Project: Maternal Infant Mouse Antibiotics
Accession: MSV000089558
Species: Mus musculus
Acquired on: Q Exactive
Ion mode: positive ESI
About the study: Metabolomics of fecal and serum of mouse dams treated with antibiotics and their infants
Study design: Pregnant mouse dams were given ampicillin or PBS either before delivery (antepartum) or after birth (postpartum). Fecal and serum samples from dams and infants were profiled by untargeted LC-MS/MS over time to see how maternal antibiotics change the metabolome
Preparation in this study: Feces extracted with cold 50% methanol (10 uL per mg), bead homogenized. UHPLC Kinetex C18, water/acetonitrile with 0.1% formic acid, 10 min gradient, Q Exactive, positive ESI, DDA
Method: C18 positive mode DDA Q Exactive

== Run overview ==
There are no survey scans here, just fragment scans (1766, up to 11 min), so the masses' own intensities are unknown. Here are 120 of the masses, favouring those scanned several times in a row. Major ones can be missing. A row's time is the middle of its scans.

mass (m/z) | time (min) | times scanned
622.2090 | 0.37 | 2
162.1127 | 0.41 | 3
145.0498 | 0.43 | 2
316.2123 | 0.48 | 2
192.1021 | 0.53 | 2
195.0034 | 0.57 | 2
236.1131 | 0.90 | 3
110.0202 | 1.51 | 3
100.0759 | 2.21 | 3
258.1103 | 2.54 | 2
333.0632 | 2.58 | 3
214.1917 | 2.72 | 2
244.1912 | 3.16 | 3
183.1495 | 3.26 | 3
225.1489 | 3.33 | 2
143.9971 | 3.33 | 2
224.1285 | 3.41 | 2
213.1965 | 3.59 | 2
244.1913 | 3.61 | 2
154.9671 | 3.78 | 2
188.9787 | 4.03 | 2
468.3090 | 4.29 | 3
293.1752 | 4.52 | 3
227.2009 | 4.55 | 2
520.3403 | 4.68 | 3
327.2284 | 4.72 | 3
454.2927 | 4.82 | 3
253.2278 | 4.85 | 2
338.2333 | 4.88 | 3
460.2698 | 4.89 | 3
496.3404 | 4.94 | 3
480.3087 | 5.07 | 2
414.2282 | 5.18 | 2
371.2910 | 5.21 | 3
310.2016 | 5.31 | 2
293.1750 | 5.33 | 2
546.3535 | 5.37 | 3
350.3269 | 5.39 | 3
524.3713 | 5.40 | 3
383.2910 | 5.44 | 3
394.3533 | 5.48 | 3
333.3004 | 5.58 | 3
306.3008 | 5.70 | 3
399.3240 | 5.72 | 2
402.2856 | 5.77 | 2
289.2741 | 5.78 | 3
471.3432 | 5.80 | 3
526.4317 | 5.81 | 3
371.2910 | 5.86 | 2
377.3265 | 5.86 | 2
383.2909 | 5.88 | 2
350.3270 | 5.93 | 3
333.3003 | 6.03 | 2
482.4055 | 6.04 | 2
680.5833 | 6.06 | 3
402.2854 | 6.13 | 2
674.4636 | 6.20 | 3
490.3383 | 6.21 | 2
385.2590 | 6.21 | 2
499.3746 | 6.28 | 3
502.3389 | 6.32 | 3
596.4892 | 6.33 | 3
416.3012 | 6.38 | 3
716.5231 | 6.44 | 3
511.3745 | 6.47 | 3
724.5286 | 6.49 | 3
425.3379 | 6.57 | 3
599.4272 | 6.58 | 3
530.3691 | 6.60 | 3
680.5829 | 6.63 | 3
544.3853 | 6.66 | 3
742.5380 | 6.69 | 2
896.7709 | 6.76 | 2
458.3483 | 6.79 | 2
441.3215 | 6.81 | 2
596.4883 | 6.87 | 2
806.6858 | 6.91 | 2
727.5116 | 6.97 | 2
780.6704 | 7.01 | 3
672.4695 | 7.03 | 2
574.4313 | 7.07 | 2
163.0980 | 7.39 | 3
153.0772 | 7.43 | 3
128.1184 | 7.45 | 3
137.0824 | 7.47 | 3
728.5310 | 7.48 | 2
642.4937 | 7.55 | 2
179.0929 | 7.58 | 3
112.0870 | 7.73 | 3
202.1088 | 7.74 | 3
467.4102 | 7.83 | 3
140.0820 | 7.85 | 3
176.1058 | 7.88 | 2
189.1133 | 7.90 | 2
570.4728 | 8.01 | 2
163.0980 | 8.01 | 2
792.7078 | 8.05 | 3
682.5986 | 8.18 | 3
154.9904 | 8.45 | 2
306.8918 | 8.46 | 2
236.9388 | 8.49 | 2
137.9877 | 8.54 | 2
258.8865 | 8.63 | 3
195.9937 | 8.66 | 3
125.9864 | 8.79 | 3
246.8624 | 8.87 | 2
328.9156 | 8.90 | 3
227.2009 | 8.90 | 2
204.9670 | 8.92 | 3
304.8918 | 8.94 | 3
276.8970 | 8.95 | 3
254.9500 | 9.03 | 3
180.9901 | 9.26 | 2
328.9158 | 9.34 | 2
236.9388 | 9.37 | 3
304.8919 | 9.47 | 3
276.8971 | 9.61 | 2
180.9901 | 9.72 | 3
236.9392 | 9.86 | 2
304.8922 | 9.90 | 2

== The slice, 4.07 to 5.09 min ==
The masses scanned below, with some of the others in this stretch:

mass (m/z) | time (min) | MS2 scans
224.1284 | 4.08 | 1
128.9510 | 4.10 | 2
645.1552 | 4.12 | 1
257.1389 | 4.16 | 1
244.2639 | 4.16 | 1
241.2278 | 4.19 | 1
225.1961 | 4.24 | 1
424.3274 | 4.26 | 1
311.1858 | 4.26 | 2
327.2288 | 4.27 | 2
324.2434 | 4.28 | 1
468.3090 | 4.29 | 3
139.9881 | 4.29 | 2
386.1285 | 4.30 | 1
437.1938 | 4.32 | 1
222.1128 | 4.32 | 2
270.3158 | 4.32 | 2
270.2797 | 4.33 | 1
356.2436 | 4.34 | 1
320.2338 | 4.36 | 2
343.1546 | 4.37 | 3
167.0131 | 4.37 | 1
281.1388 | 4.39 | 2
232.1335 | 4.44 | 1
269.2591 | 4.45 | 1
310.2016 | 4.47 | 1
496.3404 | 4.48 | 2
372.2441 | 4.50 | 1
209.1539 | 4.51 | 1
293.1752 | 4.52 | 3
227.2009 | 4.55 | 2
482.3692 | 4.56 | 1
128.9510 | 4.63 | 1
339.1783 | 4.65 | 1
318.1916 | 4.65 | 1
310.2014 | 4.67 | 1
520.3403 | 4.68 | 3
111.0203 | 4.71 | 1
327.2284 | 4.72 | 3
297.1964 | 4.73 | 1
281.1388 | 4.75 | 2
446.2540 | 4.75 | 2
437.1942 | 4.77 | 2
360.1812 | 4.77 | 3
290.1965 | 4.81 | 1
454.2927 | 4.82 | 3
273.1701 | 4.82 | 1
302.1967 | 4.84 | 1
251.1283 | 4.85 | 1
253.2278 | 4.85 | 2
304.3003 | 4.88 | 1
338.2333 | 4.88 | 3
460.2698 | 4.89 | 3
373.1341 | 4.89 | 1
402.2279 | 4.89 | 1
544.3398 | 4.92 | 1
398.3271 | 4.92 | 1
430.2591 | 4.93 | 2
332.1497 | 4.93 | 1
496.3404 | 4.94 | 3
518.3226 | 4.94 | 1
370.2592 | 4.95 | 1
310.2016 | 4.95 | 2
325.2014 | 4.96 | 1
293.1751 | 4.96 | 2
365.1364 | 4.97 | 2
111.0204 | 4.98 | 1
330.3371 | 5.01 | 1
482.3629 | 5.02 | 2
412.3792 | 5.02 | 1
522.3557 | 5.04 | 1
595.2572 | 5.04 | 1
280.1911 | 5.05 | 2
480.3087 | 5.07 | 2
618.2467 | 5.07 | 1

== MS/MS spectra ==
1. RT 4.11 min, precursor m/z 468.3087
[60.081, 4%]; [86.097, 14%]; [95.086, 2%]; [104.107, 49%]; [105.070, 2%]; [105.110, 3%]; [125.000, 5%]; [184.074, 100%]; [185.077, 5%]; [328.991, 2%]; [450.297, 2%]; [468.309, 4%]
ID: Fragments are those of a lysophosphatidylcholine. Mass fits LPC 14:0, C22H46NO7P, as [M+H]+.
Peak assignments:
  86.097 C5H12N+
  104.107 C5H14NO+
  125.000 C2H6O4P+
  184.074 C5H15NO4P+
  468.309 C22H47NO7P+ (precursor)

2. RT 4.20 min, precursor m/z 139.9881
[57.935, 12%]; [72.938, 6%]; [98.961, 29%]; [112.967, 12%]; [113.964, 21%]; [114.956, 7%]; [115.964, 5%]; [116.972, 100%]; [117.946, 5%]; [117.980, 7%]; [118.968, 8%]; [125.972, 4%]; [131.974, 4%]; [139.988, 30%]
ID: Likely inorganic or metal-containing ion.

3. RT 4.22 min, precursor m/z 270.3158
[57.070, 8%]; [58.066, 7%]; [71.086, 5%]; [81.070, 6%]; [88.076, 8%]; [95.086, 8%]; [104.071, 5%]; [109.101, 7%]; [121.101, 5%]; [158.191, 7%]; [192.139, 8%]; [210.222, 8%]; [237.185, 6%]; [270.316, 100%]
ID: The ion is C18H40N+.

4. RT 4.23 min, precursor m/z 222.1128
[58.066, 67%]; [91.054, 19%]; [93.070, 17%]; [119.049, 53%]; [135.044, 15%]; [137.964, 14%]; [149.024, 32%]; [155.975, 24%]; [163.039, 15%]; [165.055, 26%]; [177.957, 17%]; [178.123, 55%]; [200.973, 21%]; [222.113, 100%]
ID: The ion is C12H16NO3+.
Possible structures for C12H16NO3 [M]+ (probability):
  C[N+](C)(C)CC(=O)c1ccc(C(=O)O)cc1 (in silico), p=0.10
  [2-(1,3-benzodioxol-5-yl)-2-oxoethyl]-trimethylazanium, C[N+](C)(C)CC(=O)c1ccc2c(c1)OCO2, p=0.03
  not listed, p=0.87
Peak assignments:
  58.066 C3H8N+
  91.054 C7H7+
  93.070 C7H9+
  119.049 C8H7O+
  135.044 C8H7O2+
  149.024 C8H5O3+
  163.039 C9H7O3+
  165.055 C9H9O3+
  178.123 C11H16NO+
  222.113 C12H16NO3+ (precursor)

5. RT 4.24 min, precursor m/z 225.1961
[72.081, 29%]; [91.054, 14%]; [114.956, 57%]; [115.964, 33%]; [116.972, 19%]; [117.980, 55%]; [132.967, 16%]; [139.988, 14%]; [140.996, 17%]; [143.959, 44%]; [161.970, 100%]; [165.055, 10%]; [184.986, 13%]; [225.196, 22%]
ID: The ion is C13H25N2O+. A better scan would help confirm this. Some main peaks are unassigned, so the spectrum may be mixed.

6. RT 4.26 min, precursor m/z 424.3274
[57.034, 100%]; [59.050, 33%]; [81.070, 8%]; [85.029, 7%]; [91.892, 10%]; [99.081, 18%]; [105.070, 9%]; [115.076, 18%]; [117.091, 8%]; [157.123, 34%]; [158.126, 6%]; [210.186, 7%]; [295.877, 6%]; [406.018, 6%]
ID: [M+NH4]+ of C21H42O7; best candidate, uncertain: C=CCOCC(C)OCC(C)OCC(C)OCC(C)OCC(C)OCC(C)O. Class: Organooxygen compounds.
Possible structures for C21H42O7 [M+NH4]+ (probability):
  C=CCOCC(C)OCC(C)OCC(C)OCC(C)OCC(C)OCC(C)O, p=0.58
  C=CCOC(C)COC(C)COC(C)COC(C)COC(C)COC(C)CO (in silico), p=0.03
  not listed, p=0.39
Peak assignments:
  57.034 C3H5O+
  59.050 C3H7O+
  81.070 C6H9+
  85.029 C4H5O2+
  99.081 C6H11O+
  105.070 C8H9+
  115.076 C6H11O2+
  117.091 C6H13O2+
  157.123 C9H17O2+
  210.186 C13H24NO+

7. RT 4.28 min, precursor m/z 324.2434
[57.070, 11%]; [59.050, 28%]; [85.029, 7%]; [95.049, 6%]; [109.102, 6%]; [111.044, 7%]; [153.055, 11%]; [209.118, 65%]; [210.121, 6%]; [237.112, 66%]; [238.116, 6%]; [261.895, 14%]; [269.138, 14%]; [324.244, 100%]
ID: Fragments with one fitting formula: 111.044 C6H7O2+, 109.102 C8H13+, 95.049 C6H7O+, 85.029 C4H5O2+, 59.050 C3H7O+, 57.070 C4H9+. Formula: undetermined. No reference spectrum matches.

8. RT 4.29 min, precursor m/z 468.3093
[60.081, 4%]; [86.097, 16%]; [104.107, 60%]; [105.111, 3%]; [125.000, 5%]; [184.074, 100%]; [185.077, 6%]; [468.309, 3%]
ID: Fragments are those of a lysophosphatidylcholine. Mass fits LPC 14:0, C22H46NO7P, as [M+H]+.
Peak assignments:
  86.097 C5H12N+
  104.107 C5H14NO+
  125.000 C2H6O4P+
  184.074 C5H15NO4P+
  468.309 C22H47NO7P+ (precursor)

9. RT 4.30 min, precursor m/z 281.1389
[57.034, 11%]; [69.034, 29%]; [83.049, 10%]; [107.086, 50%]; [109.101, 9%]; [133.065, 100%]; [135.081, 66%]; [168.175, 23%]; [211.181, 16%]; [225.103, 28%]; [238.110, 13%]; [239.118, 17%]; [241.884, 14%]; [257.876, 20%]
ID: The ion is C15H21O5+.
Peak assignments:
  57.034 C3H5O+
  69.034 C4H5O+
  83.049 C5H7O+
  107.086 C8H11+
  109.101 C8H13+
  133.065 C9H9O+
  135.081 C9H11O+

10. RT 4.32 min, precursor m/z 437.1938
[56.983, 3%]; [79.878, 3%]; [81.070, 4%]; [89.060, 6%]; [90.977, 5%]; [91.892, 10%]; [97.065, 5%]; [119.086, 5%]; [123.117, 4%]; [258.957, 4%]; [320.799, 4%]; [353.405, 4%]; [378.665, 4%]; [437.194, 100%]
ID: Best ion formula, uncertain: C24H30NaO6+. A better scan would help confirm this.

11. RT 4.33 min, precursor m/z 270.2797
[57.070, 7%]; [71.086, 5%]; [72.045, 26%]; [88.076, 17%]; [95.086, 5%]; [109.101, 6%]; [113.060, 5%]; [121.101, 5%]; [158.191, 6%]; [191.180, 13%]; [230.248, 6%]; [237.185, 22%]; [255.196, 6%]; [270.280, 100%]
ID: Best ion formula, uncertain: C17H36NO+.
Peak assignments:
  57.070 C4H9+
  71.086 C5H11+
  72.045 C3H6NO+
  88.076 C4H10NO+
  95.086 C7H11+
  109.101 C8H13+
  121.101 C9H13+
  158.191 C10H24N+
  230.248 C14H32NO+
  270.280 C17H36NO+ (precursor)

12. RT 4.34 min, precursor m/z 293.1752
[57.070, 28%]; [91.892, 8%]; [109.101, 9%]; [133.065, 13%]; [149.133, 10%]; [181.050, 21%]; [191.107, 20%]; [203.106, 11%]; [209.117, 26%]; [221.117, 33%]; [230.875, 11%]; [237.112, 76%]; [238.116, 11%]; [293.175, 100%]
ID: Ion C17H25O4+, likely [M+H]+ of C17H24O4; structure open.
Peak assignments:
  57.070 C4H9+
  109.101 C8H13+
  133.065 C9H9O+
  149.133 C11H17+
  181.050 C9H9O4+
  191.107 C12H15O2+
  203.106 C13H15O2+
  209.117 C12H17O3+
  221.117 C13H17O3+
  237.112 C13H17O4+
  293.175 C17H25O4+ (precursor)

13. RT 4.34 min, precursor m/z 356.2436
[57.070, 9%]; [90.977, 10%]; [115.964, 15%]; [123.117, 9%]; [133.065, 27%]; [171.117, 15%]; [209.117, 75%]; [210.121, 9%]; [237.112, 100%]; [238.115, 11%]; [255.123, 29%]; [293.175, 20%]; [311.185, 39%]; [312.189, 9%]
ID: The ion is C19H34NO5+. Another ion of the same compound would help confirm this.
Peak assignments:
  57.070 C4H9+
  123.117 C9H15+
  133.065 C9H9O+
  171.117 C13H15+
  209.117 C12H17O3+
  255.123 C13H19O5+
  293.175 C17H25O4+
  311.185 C17H27O5+

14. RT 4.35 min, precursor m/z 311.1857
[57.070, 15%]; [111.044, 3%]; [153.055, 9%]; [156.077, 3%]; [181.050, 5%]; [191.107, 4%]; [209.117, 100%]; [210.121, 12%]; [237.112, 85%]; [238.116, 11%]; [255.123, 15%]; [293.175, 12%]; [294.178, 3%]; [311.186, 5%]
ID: Best ion formula, uncertain: C17H27O5+.
Peak assignments:
  57.070 C4H9+
  153.055 C8H9O3+
  181.050 C9H9O4+
  191.107 C12H15O2+
  209.117 C12H17O3+
  237.112 C13H17O4+
  255.123 C13H19O5+
  293.175 C17H25O4+
  311.186 C17H27O5+ (precursor)

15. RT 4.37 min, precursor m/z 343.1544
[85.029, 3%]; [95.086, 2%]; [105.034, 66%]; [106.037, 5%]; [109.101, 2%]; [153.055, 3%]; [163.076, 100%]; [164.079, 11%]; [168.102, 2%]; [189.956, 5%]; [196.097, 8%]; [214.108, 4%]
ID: [M+H]+ of C20H22O5; probably Di(propylene glycol) dibenzoate, CC(COCC(C)OC(=O)c1ccccc1)OC(=O)c1ccccc1 or a near isomer. Class: Benzene and substituted derivatives.
Possible structures for C20H22O5 [M+H]+ (probability):
  Di(propylene glycol) dibenzoate, CC(COCC(C)OC(=O)c1ccccc1)OC(=O)c1ccccc1, p=0.48
  2-(2-benzoyloxypropoxy)propyl benzoate, CC(COC(=O)c1ccccc1)OCC(C)OC(=O)c1ccccc1, p=0.16
  3-(3-benzoyloxypropoxy)propyl benzoate, O=C(OCCCOCCCOC(=O)c1ccccc1)c1ccccc1, p=0.05
  2-(1-benzoyloxypropan-2-yloxy)propyl benzoate, CC(COC(=O)c1ccccc1)OC(C)COC(=O)c1ccccc1, p=0.05
  not listed, p=0.26
Peak assignments:
  105.034 C7H5O+
  163.076 C10H11O2+

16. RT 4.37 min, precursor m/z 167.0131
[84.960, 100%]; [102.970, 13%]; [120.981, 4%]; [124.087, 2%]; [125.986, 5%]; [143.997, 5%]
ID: Likely inorganic or metal-containing ion.

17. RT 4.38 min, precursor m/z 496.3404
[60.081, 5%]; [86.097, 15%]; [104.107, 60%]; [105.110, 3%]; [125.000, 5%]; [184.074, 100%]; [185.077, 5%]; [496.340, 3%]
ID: Level 3: LPC 16:0 | C24H50NO7P | [M+H]+.
Peak assignments:
  60.081 C3H10N+
  86.097 C5H12N+
  104.107 C5H14NO+
  125.000 C2H6O4P+
  184.074 C5H15NO4P+
  496.340 C24H51NO7P+ (precursor)

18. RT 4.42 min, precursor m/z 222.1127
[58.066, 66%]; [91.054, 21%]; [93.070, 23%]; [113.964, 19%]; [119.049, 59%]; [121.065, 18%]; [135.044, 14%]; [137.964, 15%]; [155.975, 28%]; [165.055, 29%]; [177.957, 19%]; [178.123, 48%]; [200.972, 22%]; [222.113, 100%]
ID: The ion is C12H16NO3+.
Peak assignments:
  58.066 C3H8N+
  91.054 C7H7+
  93.070 C7H9+
  119.049 C8H7O+
  121.065 C8H9O+
  135.044 C8H7O2+
  165.055 C9H9O3+
  178.123 C11H16NO+
  222.113 C12H16NO3+ (precursor)

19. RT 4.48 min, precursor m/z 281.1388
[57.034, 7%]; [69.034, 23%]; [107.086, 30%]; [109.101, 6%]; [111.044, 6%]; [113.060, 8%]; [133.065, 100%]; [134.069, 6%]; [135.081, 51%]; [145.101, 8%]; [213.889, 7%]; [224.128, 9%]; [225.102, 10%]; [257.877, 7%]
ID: The ion is C15H21O5+.
Peak assignments:
  57.034 C3H5O+
  69.034 C4H5O+
  107.086 C8H11+
  109.101 C8H13+
  111.044 C6H7O2+
  113.060 C6H9O2+
  133.065 C9H9O+
  135.081 C9H11O+
  145.101 C11H13+

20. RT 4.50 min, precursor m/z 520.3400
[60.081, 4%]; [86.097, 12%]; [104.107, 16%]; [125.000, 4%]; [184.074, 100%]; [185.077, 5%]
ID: Level 3: LPC 18:2 | C26H50NO7P | [M+H]+.
Peak assignments:
  60.081 C3H10N+
  86.097 C5H12N+
  104.107 C5H14NO+
  125.000 C2H6O4P+
  184.074 C5H15NO4P+

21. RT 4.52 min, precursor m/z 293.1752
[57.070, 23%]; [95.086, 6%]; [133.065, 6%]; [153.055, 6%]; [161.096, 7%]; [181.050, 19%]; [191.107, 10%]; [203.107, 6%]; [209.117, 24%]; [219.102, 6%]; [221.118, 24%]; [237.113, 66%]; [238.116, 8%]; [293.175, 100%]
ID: Ion C17H25O4+, likely [M+H]+ of C17H24O4; structure open.
Peak assignments:
  57.070 C4H9+
  95.086 C7H11+
  133.065 C9H9O+
  153.055 C8H9O3+
  161.096 C11H13O+
  181.050 C9H9O4+
  191.107 C12H15O2+
  203.107 C13H15O2+
  209.117 C12H17O3+
  219.102 C13H15O3+
  221.118 C13H17O3+
  237.113 C13H17O4+
  293.175 C17H25O4+ (precursor)

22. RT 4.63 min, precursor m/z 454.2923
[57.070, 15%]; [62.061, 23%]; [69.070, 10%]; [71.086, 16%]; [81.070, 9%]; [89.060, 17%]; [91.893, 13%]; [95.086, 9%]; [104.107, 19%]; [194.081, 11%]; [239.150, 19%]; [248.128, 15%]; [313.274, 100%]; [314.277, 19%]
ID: Lipid: LPE 16:0 (C21H44NO7P, [M+H]+).
Peak assignments:
  57.070 C4H9+
  62.061 C2H8NO+
  69.070 C5H9+
  71.086 C5H11+
  81.070 C6H9+
  89.060 C4H9O2+
  95.086 C7H11+
  194.081 C10H12NO3+
  248.128 C14H18NO3+
  313.274 C19H37O3+

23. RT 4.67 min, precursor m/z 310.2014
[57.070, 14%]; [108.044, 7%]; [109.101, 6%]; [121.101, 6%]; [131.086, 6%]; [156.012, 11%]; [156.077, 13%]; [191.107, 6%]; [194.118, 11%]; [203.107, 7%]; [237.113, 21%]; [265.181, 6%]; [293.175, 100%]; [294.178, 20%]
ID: Ion C17H28NO4+, likely [M+NH4]+ of C17H24O4; structure open.
Peak assignments:
  57.070 C4H9+
  109.101 C8H13+
  121.101 C9H13+
  131.086 C10H11+
  191.107 C12H15O2+
  194.118 C11H16NO2+
  237.113 C13H17O4+
  265.181 C16H25O3+
  293.175 C17H25O4+

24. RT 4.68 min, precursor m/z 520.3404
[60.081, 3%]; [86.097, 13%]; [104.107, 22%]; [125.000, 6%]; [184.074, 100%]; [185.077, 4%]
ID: [M+H]+ of LPC 18:2, C26H50NO7P (rule-based lipid annotation). Double-bond position and branching are not determined.
Peak assignments:
  86.097 C5H12N+
  104.107 C5H14NO+
  125.000 C2H6O4P+
  184.074 C5H15NO4P+

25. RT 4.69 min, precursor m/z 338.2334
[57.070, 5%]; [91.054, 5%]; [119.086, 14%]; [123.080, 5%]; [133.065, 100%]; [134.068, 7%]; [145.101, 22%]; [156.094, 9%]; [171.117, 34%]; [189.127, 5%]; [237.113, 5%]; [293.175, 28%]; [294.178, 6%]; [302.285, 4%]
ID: Ion C19H32NO4+, likely [M+NH4]+ of C19H28O4; structure open.
Peak assignments:
  57.070 C4H9+
  91.054 C7H7+
  119.086 C9H11+
  123.080 C8H11O+
  133.065 C9H9O+
  145.101 C11H13+
  171.117 C13H15+
  189.127 C13H17O+
  237.113 C13H17O4+
  293.175 C17H25O4+

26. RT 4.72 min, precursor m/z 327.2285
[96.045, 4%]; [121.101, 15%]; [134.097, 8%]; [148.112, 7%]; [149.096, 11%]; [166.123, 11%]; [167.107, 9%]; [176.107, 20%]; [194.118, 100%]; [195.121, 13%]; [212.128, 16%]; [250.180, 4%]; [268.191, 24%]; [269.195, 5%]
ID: Ion C17H31N2O4+, likely [M+NH4]+ of C17H27NO4; structure open.
Peak assignments:
  96.045 C5H6NO+
  121.101 C9H13+
  134.097 C9H12N+
  148.112 C10H14N+
  149.096 C10H13O+
  166.123 C10H16NO+
  167.107 C10H15O2+
  176.107 C11H14NO+
  194.118 C11H16NO2+
  212.128 C11H18NO3+
  268.191 C15H26NO3+

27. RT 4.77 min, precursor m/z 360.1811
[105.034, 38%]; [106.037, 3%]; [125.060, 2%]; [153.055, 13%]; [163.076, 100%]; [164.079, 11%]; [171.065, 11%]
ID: The ion is C20H26NO5+. Class: Benzene and substituted derivatives.
Peak assignments:
  105.034 C7H5O+
  153.055 C8H9O3+
  163.076 C10H11O2+
  171.065 C8H11O4+

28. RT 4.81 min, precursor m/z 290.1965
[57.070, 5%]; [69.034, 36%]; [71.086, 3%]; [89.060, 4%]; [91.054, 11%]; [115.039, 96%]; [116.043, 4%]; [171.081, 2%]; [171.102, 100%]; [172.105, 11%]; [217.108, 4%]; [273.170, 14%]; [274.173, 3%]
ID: The ion is C14H28NO5+.
Peak assignments:
  57.070 C4H9+
  69.034 C4H5O+
  91.054 C7H7+
  115.039 C5H7O3+
  171.102 C9H15O3+
  217.108 C10H17O5+
  273.170 C14H25O5+

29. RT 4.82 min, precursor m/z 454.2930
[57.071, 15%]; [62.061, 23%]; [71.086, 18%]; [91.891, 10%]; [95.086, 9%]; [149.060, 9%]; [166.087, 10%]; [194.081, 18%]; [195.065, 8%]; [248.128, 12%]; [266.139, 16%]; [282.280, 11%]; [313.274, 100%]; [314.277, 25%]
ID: Fragments are those of a lysophosphatidylethanolamine. Mass fits LPE 16:0, C21H44NO7P, as [M+H]+.
Peak assignments:
  57.071 C4H9+
  62.061 C2H8NO+
  71.086 C5H11+
  95.086 C7H11+
  149.060 C9H9O2+
  166.087 C9H12NO2+
  194.081 C10H12NO3+
  195.065 C10H11O4+
  248.128 C14H18NO3+
  282.280 C18H36NO+
  313.274 C19H37O3+

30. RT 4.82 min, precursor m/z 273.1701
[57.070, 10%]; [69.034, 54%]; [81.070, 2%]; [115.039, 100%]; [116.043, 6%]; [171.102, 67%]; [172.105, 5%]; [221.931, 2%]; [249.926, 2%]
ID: [M+H]+ of C14H24O5; best candidate, uncertain: dibutyl oxolane-2,5-dicarboxylate, CCCCOC(=O)C1CCC(C(=O)OCCCC)O1.
Possible structures for C14H24O5 [M+H]+ (probability):
  dibutyl oxolane-2,5-dicarboxylate, CCCCOC(=O)C1CCC(C(=O)OCCCC)O1, p=0.54
  bis(2-methylpropyl) oxolane-2,5-dicarboxylate, CC(C)COC(=O)C1CCC(C(=O)OCC(C)C)O1, p=0.06
  not listed, p=0.40
Peak assignments:
  57.070 C4H9+
  69.034 C4H5O+
  115.039 C5H7O3+
  171.102 C9H15O3+

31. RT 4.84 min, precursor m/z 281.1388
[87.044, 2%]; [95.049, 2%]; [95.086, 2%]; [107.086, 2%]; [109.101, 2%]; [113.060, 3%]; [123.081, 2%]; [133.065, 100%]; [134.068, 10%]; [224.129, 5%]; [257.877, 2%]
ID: The ion is C15H21O5+.
Peak assignments:
  133.065 C9H9O+

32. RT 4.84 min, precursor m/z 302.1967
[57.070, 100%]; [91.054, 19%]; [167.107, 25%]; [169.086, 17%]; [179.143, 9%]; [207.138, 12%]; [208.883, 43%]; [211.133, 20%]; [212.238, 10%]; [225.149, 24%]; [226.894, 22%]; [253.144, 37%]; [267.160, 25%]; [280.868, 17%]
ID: Ion C15H28NO5+, likely [M+NH4]+ of C15H24O5; structure open.
Peak assignments:
  57.070 C4H9+
  91.054 C7H7+
  167.107 C10H15O2+
  169.086 C9H13O3+
  179.143 C12H19O+
  207.138 C13H19O2+
  211.133 C12H19O3+
  225.149 C13H21O3+
  253.144 C14H21O4+
  267.160 C15H23O4+

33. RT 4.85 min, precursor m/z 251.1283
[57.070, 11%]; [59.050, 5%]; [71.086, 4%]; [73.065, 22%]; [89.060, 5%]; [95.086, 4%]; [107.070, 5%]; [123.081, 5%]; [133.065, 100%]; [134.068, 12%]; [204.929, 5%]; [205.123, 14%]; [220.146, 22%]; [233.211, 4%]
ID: Ion C14H19O4+, likely [M+H]+ of C14H18O4; structure open.
Peak assignments:
  57.070 C4H9+
  59.050 C3H7O+
  73.065 C4H9O+
  95.086 C7H11+
  107.070 C4H11O3+
  123.081 C8H11O+
  133.065 C9H9O+
  205.123 C13H17O2+

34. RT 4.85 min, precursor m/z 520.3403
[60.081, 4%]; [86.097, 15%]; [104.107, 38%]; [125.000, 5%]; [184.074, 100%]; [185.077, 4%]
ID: Fragments are those of a lysophosphatidylcholine. Mass fits LPC 18:2, C26H50NO7P, as [M+H]+. The chain is known only by its carbons and double bonds.
Peak assignments:
  60.081 C3H10N+
  86.097 C5H12N+
  104.107 C5H14NO+
  125.000 C2H6O4P+
  184.074 C5H15NO4P+

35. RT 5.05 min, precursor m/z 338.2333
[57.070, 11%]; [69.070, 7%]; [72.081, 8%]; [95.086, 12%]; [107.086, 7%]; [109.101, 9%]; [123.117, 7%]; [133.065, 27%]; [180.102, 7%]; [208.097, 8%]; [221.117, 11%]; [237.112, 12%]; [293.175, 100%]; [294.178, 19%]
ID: The ion is C19H32NO4+.
Peak assignments:
  57.070 C4H9+
  69.070 C5H9+
  95.086 C7H11+
  107.086 C8H11+
  109.101 C8H13+
  123.117 C9H15+
  133.065 C9H9O+
  180.102 C10H14NO2+
  208.097 C11H14NO3+
  221.117 C13H17O3+
  237.112 C13H17O4+
  293.175 C17H25O4+

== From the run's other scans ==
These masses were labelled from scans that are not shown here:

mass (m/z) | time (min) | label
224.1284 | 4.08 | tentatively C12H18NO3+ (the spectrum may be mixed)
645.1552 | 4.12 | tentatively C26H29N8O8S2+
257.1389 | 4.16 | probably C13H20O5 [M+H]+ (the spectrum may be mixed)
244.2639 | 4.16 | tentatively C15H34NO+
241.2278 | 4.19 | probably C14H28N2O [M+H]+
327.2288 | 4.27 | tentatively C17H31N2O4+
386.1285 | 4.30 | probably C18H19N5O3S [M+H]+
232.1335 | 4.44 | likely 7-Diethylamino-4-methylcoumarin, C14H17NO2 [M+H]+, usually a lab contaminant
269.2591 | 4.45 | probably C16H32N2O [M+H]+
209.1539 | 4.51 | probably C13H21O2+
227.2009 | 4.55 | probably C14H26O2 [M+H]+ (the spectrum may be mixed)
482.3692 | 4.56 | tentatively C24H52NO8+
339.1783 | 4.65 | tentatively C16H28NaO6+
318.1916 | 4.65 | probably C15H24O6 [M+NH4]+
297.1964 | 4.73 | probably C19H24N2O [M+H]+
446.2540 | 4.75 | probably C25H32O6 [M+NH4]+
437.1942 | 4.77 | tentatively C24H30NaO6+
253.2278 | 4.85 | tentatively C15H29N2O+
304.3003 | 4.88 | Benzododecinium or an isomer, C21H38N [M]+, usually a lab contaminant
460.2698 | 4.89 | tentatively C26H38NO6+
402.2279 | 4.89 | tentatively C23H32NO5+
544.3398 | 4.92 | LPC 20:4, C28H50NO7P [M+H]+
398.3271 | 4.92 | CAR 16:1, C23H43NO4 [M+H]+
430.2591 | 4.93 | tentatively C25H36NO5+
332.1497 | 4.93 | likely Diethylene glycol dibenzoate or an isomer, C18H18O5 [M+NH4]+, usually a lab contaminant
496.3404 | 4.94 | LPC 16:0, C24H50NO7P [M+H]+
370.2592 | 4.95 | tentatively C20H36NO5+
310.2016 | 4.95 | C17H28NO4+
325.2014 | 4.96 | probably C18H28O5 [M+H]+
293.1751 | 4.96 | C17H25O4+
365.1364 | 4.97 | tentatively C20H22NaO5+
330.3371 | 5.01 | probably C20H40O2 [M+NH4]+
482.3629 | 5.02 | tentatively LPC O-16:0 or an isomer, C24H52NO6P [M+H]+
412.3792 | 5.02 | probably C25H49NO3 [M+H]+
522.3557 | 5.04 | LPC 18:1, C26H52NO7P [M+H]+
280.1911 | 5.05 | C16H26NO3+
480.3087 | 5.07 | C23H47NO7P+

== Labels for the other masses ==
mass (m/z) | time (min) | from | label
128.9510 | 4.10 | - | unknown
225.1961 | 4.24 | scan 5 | probably C13H25N2O+ (the spectrum may be mixed)
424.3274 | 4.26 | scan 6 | tentatively C=CCOCC(C)OCC(C)OCC(C)OCC(C)OCC(C)OCC(C)O, C21H42O7 [M+NH4]+, usually a lab contaminant
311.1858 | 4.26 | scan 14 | tentatively C17H27O5+
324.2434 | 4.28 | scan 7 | unknown
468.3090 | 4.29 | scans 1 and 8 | LPC 14:0, C22H46NO7P [M+H]+
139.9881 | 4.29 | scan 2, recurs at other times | probably an inorganic or metal-containing ion (perhaps background, or a peak's tail)
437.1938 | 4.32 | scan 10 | tentatively C24H30NaO6+
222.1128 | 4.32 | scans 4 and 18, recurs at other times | C12H16NO3+ (perhaps background, or a peak's tail)
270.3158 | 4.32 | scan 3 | probably C18H40N+
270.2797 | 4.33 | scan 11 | tentatively C17H36NO+
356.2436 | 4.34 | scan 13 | probably C19H34NO5+
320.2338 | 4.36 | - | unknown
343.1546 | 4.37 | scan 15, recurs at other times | likely Di(propylene glycol) dibenzoate or an isomer, C20H22O5 [M+H]+, usually a lab contaminant (perhaps background, or a peak's tail)
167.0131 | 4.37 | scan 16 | probably an inorganic or metal-containing ion
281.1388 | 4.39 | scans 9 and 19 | C15H21O5+
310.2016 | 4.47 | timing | probably [M+NH4]+ of the molecule that gives 293.1752 (C17H24O4)
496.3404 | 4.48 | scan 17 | LPC 16:0, C24H50NO7P [M+H]+
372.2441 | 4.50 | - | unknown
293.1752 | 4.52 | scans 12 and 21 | probably C17H24O4 [M+H]+
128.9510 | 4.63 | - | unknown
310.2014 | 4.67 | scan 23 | probably C17H24O4 [M+NH4]+
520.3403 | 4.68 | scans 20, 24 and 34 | LPC 18:2, C26H50NO7P [M+H]+
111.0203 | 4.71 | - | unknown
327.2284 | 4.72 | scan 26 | probably C17H27NO4 [M+NH4]+
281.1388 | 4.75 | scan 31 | C15H21O5+
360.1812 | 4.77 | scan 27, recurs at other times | C20H26NO5+ (perhaps background, or a peak's tail)
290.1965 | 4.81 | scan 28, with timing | probably [M+NH4]+ of the molecule that gives 273.1701 (tentatively dibutyl oxolane-2,5-dicarboxylate)
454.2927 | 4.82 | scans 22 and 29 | LPE 16:0, C21H44NO7P [M+H]+
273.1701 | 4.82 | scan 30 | tentatively dibutyl oxolane-2,5-dicarboxylate, C14H24O5 [M+H]+
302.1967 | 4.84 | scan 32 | probably C15H24O5 [M+NH4]+
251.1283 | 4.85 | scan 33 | probably C14H18O4 [M+H]+
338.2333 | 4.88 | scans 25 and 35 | probably C19H28O4 [M+NH4]+
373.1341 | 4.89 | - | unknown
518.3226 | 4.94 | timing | probably [M+Na]+ of the molecule that gives 496.3404 (LPC 16:0)
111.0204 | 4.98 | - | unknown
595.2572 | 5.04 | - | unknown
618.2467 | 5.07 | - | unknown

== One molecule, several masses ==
- At 4.52 min, 2 masses probably come from one molecule, C17H24O4: 293.1752 [M+H]+ and 310.2016 [M+NH4]+.
- At 4.82 min, 2 masses probably come from one molecule, tentatively dibutyl oxolane-2,5-dicarboxylate (C14H24O5): 273.1701 [M+H]+ and 290.1965 [M+NH4]+.
- At 4.94 min, 2 masses probably come from one molecule, LPC 16:0 (C24H50NO7P): 496.3404 [M+H]+ and 518.3226 [M+Na]+.